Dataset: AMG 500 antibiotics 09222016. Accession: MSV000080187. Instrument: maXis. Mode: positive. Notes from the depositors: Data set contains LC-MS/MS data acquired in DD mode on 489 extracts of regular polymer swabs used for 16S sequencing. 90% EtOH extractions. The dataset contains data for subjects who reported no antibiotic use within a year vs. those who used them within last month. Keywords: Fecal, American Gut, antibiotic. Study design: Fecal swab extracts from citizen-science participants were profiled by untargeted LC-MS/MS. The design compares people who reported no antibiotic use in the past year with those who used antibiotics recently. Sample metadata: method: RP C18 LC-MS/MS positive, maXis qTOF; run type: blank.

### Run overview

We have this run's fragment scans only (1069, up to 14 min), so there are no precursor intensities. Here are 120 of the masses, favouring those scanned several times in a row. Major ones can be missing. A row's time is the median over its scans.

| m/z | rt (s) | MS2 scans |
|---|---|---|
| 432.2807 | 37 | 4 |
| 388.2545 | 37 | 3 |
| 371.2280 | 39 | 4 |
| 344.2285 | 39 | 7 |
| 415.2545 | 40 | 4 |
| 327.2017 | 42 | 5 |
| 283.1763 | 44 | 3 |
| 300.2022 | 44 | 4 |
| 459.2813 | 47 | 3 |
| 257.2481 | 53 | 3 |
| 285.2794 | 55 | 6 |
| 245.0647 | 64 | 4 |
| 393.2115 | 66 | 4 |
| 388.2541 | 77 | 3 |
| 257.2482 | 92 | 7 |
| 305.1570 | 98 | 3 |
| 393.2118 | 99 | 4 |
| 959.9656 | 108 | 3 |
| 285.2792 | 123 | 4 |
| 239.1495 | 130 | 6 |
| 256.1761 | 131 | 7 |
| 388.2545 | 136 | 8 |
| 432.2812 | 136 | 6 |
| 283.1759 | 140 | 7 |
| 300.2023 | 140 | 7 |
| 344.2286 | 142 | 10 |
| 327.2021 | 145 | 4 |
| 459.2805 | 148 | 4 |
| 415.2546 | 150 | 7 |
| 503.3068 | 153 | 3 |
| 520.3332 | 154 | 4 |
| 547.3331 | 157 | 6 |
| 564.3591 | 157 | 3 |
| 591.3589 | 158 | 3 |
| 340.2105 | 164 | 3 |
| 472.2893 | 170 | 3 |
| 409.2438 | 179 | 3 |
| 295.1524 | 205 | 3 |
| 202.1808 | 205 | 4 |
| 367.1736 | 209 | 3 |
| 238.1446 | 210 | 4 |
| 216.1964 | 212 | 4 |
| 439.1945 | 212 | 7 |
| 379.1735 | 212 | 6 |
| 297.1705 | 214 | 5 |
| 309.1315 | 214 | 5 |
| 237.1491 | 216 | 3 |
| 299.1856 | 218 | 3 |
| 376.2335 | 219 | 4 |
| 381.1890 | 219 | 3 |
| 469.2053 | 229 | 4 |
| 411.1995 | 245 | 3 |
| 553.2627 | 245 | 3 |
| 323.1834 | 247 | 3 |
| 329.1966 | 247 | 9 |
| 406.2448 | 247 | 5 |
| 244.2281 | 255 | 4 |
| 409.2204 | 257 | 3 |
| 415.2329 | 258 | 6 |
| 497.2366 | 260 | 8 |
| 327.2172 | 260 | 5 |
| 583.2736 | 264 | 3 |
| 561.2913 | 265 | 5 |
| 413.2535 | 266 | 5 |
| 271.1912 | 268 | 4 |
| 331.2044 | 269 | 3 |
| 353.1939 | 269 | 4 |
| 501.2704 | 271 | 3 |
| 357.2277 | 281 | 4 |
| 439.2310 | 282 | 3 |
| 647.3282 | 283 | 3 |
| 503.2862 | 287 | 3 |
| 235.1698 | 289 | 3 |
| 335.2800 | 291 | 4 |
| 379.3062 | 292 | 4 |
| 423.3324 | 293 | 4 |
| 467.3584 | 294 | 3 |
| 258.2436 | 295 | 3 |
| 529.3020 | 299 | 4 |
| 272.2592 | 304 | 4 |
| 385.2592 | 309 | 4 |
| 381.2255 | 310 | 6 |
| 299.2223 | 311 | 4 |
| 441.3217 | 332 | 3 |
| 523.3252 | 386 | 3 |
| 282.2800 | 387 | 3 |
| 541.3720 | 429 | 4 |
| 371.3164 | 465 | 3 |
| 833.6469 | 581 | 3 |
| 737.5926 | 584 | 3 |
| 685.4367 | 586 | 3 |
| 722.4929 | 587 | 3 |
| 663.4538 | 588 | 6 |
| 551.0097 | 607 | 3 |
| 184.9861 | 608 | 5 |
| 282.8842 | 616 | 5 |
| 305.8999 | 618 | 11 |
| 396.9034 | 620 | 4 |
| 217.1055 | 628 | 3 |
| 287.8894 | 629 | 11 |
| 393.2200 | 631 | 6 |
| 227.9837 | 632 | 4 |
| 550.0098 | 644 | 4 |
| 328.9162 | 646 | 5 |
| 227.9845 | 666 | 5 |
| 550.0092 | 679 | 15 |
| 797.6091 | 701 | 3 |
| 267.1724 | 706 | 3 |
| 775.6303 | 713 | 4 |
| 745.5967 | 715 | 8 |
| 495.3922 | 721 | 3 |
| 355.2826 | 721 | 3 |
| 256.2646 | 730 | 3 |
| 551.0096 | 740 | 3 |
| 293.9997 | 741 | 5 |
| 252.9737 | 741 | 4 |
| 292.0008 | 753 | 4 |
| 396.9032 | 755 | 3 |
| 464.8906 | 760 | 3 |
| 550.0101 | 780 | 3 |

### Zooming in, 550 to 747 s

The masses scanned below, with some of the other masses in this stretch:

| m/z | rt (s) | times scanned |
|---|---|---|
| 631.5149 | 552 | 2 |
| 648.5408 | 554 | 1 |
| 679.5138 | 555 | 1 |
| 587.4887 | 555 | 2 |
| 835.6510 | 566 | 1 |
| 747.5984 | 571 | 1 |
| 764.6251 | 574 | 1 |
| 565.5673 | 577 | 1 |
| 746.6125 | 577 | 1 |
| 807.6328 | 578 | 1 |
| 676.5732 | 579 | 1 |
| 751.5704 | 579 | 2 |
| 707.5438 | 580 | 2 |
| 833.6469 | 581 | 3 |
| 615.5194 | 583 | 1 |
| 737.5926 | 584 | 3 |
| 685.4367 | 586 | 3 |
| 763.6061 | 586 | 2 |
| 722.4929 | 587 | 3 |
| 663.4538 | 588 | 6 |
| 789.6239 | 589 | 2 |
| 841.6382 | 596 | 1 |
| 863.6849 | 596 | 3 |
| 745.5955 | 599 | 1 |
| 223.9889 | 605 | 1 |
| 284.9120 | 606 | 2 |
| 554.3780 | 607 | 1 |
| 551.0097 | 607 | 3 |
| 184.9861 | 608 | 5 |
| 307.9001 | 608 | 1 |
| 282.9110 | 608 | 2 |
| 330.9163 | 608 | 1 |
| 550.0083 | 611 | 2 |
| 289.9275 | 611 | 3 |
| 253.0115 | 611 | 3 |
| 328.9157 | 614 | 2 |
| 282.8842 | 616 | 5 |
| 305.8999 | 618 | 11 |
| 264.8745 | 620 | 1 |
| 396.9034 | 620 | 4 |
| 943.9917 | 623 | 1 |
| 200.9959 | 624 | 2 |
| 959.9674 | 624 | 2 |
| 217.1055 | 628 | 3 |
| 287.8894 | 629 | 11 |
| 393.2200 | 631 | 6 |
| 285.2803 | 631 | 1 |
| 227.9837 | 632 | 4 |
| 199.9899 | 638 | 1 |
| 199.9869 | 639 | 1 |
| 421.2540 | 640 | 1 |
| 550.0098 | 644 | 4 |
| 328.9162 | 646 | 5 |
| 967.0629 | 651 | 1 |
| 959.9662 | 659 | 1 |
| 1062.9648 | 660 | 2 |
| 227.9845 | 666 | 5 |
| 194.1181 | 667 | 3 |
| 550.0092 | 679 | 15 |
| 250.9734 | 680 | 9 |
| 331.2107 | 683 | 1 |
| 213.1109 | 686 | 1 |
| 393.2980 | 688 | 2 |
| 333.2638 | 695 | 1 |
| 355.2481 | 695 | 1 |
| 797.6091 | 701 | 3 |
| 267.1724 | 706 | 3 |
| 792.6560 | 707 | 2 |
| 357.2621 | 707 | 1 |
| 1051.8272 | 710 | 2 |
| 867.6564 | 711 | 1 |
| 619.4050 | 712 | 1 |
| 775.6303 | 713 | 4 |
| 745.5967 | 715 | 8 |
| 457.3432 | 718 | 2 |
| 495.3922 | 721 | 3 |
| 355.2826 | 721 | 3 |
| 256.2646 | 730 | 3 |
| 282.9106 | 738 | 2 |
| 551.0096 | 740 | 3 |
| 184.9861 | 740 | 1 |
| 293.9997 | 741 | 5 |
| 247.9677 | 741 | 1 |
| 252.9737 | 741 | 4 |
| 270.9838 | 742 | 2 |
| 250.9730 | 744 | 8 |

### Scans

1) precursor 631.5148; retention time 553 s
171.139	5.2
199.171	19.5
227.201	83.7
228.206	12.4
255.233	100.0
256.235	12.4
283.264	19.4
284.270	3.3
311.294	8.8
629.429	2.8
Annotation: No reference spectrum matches. Candidate ion formulas, none certain: C37H67N4O4+, score 0.11. Low-mass fragments fit 171.139 C10H19O2+.

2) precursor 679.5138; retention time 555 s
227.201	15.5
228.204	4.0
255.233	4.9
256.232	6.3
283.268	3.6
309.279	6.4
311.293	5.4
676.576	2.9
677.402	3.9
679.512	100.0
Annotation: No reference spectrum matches. Formula: undetermined.

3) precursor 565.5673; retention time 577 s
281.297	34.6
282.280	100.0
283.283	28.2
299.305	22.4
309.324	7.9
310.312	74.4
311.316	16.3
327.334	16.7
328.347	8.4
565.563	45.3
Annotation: Tentatively N-[2-(hexadecanoylamino)ethyl]octadecanamide, CCCCCCCCCCCCCCCCCC(=O)NCCNC(=O)CCCCCCCCCCCCCCC or a related isomer (C36H72N2O2, [M+H]+). This scan alone may not settle the call. Confidence 0.60.
Fragment ions:
- 565.563 precursor
- 310.312 C20H40NO+
- 299.305 C18H39N2O+
- 282.280 C18H36NO+
- 281.297 C18H37N2+

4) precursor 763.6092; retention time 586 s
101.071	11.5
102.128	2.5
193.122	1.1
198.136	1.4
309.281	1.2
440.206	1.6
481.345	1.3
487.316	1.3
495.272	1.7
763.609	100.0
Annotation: Best ion formula, uncertain: C44H84NaO8+. This scan alone may not settle the call.

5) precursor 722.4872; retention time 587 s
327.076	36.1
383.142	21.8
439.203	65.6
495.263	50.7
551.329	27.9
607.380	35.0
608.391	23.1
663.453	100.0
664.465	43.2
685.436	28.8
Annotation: Best ion formula, uncertain: C44H69NO5P+. Confidence 0.58.
Fragment ions:
- 664.465 C42H65O4P+•
- 663.453 C42H64O4P+
- 607.380 C37H54NO4P+•
- 551.329 C34H48O4P+
- 495.263 C30H40O4P+
- 439.203 C26H32O4P+
- 327.076 C18H16O4P+

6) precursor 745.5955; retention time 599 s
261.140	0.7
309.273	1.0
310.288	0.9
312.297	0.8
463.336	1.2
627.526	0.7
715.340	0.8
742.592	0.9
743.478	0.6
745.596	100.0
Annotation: Best ion formula, uncertain: C44H82NaO7+. This ion alone may not settle the call.

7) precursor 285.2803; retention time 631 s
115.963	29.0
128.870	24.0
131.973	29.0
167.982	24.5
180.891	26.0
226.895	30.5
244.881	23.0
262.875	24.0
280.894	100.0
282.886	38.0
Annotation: Best ion formula, uncertain: C18H37O2+. This scan alone may not settle the call. Much of the strong signal is not assigned to this ion.

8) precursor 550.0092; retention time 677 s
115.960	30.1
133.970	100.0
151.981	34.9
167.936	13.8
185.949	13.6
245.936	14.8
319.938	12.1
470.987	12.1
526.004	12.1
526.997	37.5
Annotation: Likely inorganic or metal-containing ion. This scan alone may not settle the call. Confidence 0.78.

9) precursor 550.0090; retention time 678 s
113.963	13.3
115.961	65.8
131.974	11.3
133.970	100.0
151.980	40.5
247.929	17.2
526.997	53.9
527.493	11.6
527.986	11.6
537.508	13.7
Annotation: Likely inorganic or metal-containing ion. This scan alone may not settle the call. Confidence 0.78.

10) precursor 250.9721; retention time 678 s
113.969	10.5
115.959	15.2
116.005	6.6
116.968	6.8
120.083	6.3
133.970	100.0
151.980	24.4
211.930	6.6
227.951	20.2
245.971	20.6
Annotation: Likely inorganic or metal-containing ion. Confidence 0.80.

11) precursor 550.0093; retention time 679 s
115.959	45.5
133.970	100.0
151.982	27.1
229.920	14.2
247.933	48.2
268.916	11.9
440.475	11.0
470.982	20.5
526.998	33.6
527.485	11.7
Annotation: Likely inorganic or metal-containing ion. This scan alone may not settle the call. Confidence 0.78.

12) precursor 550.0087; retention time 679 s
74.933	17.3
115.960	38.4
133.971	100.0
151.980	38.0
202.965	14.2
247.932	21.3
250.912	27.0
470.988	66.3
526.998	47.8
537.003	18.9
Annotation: Likely inorganic or metal-containing ion. This scan alone may not settle the call. Confidence 0.78.

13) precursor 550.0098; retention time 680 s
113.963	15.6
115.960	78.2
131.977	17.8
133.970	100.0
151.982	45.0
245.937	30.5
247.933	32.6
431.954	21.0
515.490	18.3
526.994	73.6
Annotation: Likely inorganic or metal-containing ion. This scan alone may not settle the call. Confidence 0.56.

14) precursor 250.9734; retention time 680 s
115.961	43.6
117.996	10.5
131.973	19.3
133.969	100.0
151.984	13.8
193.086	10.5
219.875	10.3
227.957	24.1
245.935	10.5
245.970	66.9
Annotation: Likely inorganic or metal-containing ion. This scan alone may not settle the call. Confidence 0.78.

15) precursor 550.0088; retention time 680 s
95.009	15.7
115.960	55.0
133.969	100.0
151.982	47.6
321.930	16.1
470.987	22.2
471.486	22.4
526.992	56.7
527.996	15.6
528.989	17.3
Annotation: Likely inorganic or metal-containing ion. This scan alone may not settle the call. Confidence 0.72.

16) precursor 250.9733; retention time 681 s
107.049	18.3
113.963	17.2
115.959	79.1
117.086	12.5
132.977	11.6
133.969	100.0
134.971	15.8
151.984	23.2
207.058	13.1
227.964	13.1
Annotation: Likely inorganic or metal-containing ion. Confidence 0.80.

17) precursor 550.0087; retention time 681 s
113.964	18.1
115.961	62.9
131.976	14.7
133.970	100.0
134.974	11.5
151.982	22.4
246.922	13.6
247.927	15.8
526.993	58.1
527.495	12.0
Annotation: Likely inorganic or metal-containing ion. This scan alone may not settle the call. Confidence 0.69.

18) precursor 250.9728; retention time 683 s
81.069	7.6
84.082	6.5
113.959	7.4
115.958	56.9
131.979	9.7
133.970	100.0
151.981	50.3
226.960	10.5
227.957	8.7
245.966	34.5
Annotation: Likely inorganic or metal-containing ion. Confidence 0.80.

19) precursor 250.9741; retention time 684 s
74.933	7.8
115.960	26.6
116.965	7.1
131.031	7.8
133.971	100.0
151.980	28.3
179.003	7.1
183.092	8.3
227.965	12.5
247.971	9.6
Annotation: Likely inorganic or metal-containing ion. Confidence 0.80.

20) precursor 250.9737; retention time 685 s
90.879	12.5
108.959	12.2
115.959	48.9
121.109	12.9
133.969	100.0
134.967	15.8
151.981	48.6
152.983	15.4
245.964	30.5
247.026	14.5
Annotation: Likely inorganic or metal-containing ion. Confidence 0.80.

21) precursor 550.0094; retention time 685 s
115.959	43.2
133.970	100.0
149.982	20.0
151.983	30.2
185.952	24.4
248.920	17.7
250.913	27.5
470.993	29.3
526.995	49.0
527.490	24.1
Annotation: Likely inorganic or metal-containing ion. This scan alone may not settle the call. Confidence 0.68.

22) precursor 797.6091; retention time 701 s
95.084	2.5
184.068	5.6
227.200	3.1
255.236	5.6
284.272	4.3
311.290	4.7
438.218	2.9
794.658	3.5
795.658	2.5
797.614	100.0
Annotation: Best ion formula, uncertain: C44H86NaO10+. This ion alone may not settle the call.

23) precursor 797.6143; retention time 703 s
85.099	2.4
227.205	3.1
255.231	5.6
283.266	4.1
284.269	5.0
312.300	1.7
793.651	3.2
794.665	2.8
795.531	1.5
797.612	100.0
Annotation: Best ion formula, uncertain: C44H86NaO10+. This ion alone may not settle the call.

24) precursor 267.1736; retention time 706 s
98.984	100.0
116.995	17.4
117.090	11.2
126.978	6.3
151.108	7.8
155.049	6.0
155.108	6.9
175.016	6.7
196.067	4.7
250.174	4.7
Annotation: Likely formula C12H27O4P ([M+H]+, ion C12H28O4P+). Confidence 0.89. Likely class: Organic phosphoric acids and derivatives. This scan alone may not settle the call.
Ranked candidates for C12H27O4P [M+H]+:
- Tributyl phosphate, CCCCOP(=O)(OCCCC)OCCCC, p=0.31
- Triisobutyl phosphate, CC(C)COP(=O)(OCC(C)C)OCC(C)C, p=0.03
- not listed, p=0.66
Fragment ions:
- 98.984 H4O4P+

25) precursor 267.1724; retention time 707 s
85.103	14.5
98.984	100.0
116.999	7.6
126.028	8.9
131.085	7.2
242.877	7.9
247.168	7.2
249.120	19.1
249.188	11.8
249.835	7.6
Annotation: Likely formula C12H27O4P ([M+H]+, ion C12H28O4P+). Confidence 0.95. Likely class: Organic phosphoric acids and derivatives.
Ranked candidates for C12H27O4P [M+H]+:
- Tributyl phosphate, CCCCOP(=O)(OCCCC)OCCCC, p=0.34
- Triisobutyl phosphate, CC(C)COP(=O)(OCC(C)C)OCC(C)C, p=0.04
- not listed, p=0.62
Fragment ions:
- 131.085 C10H11+
- 98.984 H4O4P+

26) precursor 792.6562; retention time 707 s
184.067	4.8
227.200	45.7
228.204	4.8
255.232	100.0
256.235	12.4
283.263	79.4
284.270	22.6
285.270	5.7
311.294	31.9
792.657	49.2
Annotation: Tentatively CCCCCCCCCCCCCCCCCC(=O)OCCOCCOCCOCCOCCOCCOCCOC(=O)CCCCCCCCCCC or a related isomer (C44H86O10, [M+NH4]+). Confidence 0.52. Likely class: Glycerolipids.
Ranked candidates for C44H86O10 [M+NH4]+:
- CCCCCCCCCCCCCCCCCC(=O)OCCOCCOCCOCCOCCOCCOCCOC(=O)CCCCCCCCCCC, p=0.34
- not listed, p=0.66
Fragment ions:
- 792.657 precursor
- 311.294 C20H39O2+
- 283.263 C18H35O2+
- 255.232 C16H31O2+
- 227.200 C14H27O2+

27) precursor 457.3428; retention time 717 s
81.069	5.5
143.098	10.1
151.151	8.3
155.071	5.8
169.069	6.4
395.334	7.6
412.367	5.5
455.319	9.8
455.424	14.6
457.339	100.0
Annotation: Best ion formula, uncertain: C24H51NaO4P+. This ion alone may not settle the call.

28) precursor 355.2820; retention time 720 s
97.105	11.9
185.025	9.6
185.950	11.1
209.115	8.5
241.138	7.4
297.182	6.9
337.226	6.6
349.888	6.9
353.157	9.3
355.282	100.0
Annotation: Best ion formula, uncertain: C21H39O4+. This scan alone may not settle the call.

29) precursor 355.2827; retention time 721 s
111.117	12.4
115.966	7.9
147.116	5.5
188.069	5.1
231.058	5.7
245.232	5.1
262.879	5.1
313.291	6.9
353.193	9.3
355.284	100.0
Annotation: Best ion formula, uncertain: C21H39O4+. This scan alone may not settle the call.

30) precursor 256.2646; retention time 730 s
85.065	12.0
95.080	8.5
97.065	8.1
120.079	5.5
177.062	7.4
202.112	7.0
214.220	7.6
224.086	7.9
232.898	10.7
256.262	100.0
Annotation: Best ion formula, uncertain: C16H34NO+. This scan alone may not settle the call.

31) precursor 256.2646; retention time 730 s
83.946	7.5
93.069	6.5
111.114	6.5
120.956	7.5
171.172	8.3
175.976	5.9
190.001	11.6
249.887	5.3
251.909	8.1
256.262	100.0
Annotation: Best ion formula, uncertain: C16H34NO+. This scan alone may not settle the call.

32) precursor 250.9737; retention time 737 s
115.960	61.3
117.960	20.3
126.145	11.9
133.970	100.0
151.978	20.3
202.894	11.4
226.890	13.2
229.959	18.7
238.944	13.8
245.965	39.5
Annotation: Likely inorganic or metal-containing ion. This scan alone may not settle the call. Confidence 0.78.

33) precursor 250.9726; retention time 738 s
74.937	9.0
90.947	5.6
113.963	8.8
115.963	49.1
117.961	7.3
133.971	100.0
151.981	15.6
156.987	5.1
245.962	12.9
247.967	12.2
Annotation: Likely inorganic or metal-containing ion. Confidence 0.80.

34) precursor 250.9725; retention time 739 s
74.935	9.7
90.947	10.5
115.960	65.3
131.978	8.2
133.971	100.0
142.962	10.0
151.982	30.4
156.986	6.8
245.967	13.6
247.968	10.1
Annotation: Likely inorganic or metal-containing ion. Confidence 0.80.

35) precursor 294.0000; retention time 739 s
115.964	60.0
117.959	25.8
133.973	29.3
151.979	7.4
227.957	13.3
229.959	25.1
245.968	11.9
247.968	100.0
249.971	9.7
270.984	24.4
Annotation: Likely inorganic or metal-containing ion. Confidence 0.80.

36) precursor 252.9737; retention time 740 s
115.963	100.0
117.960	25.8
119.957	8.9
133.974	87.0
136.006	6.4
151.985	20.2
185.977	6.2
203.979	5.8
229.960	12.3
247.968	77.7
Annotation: Likely inorganic or metal-containing ion. Confidence 0.80.

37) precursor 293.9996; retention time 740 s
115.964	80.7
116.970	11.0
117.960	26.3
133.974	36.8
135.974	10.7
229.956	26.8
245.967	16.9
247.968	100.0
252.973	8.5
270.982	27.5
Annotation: Likely inorganic or metal-containing ion. Confidence 0.80.

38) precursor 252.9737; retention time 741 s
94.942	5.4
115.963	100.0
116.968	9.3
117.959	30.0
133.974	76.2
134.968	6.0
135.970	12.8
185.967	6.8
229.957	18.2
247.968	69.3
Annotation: Likely inorganic or metal-containing ion. Confidence 0.80.

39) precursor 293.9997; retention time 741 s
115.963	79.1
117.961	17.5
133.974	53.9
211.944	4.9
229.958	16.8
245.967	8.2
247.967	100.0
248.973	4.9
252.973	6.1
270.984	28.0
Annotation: Likely inorganic or metal-containing ion. Confidence 0.80.

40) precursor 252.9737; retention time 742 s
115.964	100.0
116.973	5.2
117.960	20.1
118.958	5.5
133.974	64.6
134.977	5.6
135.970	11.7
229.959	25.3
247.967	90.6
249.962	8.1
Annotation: Likely inorganic or metal-containing ion. Confidence 0.80.

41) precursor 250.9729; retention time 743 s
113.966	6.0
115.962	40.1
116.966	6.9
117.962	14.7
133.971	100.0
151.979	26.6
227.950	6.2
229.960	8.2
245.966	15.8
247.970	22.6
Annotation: Likely inorganic or metal-containing ion. This scan alone may not settle the call. Confidence 0.78.

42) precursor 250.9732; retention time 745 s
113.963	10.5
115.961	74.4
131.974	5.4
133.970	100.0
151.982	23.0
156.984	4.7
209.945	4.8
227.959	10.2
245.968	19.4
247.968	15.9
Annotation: Likely inorganic or metal-containing ion. Confidence 0.80.

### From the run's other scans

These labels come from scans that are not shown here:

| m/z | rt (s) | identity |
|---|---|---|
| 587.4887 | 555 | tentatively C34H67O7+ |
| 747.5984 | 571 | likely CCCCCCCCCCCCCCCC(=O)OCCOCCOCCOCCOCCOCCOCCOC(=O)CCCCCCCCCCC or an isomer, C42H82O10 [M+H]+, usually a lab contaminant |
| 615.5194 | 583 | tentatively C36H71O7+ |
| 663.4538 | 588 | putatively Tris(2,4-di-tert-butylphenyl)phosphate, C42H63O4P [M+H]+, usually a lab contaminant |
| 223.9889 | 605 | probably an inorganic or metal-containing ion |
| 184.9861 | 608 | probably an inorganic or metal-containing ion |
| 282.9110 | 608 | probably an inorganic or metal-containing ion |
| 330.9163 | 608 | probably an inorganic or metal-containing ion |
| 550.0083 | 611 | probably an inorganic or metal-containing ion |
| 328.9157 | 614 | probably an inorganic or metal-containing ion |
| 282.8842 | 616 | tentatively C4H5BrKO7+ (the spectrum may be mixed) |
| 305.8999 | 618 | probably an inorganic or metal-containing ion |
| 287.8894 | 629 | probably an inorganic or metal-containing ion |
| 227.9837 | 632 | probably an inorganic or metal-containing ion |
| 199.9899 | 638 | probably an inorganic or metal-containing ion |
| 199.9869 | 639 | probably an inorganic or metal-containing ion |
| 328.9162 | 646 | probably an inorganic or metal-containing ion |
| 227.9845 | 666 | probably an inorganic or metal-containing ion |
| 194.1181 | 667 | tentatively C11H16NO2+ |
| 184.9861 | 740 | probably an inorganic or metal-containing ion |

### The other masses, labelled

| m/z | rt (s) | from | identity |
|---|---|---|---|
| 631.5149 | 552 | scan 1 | unknown |
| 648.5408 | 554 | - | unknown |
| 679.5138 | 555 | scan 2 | unknown |
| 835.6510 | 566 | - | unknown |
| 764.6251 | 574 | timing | probably [M+NH4]+ of the molecule that gives 747.5984 (C42H82O10), usually a lab contaminant |
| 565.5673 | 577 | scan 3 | tentatively N-[2-(hexadecanoylamino)ethyl]octadecanamide or an isomer, C36H72N2O2 [M+H]+, usually a lab contaminant |
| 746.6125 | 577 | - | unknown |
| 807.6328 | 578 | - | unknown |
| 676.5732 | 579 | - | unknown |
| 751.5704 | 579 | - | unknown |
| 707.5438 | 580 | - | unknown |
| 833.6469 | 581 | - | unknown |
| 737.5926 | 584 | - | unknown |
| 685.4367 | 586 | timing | probably [M+Na]+ of the molecule that gives 663.4538 (putatively Tris(2,4-di-tert-butylphenyl)phosphate), usually a lab contaminant |
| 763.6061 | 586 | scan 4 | tentatively C44H84NaO8+ |
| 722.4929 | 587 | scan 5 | tentatively C44H69NO5P+ |
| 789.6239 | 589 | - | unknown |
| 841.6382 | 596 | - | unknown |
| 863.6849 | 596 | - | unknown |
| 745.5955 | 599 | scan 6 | tentatively C44H82NaO7+ |
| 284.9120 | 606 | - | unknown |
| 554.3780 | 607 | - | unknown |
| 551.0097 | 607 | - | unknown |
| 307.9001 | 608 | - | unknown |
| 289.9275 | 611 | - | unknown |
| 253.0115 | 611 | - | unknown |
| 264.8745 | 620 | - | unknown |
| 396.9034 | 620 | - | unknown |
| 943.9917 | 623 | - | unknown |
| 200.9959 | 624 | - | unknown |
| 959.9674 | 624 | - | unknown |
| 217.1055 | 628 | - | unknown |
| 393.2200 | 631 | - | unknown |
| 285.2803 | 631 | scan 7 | tentatively C18H37O2+ (the spectrum may be mixed) |
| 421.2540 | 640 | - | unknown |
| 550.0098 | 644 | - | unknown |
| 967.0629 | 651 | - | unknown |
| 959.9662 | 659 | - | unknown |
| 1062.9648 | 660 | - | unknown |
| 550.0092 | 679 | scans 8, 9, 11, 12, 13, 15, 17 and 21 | probably an inorganic or metal-containing ion |
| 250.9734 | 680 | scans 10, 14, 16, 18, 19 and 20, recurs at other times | probably an inorganic or metal-containing ion (perhaps background, or a peak's tail) |
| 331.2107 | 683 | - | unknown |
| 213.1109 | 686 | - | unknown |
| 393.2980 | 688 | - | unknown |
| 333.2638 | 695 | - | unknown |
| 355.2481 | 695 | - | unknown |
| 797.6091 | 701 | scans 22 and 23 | tentatively C44H86NaO10+ |
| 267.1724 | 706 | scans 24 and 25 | probably C12H27O4P [M+H]+ |
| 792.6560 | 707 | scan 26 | tentatively CCCCCCCCCCCCCCCCCC(=O)OCCOCCOCCOCCOCCOCCOCCOC(=O)CCCCCCCCCCC or an isomer, C44H86O10 [M+NH4]+, usually a lab contaminant |
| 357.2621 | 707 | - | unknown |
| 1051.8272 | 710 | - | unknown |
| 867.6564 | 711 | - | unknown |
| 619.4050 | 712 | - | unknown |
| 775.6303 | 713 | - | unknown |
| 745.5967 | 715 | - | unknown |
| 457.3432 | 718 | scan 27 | tentatively C24H51NaO4P+ |
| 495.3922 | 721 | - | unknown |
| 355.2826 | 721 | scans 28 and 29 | tentatively C21H39O4+ |
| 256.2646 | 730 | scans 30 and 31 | tentatively C16H34NO+ |
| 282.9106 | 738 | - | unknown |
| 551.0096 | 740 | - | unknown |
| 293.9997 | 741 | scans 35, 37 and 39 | probably an inorganic or metal-containing ion |
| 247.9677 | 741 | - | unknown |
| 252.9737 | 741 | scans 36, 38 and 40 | probably an inorganic or metal-containing ion |
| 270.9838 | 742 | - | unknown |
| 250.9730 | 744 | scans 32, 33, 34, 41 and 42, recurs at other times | probably an inorganic or metal-containing ion (perhaps background, or a peak's tail) |

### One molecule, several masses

- At 571 s, 2 masses probably come from one molecule, likely CCCCCCCCCCCCCCCC(=O)OCCOCCOCCOCCOCCOCCOCCOC(=O)CCCCCCCCCCC or an isomer (C42H82O10), usually a lab contaminant: 747.5984 [M+H]+ and 764.6251 [M+NH4]+.
- At 588 s, 2 masses probably come from one molecule, putatively Tris(2,4-di-tert-butylphenyl)phosphate (C42H63O4P), usually a lab contaminant: 663.4538 [M+H]+ and 685.4367 [M+Na]+.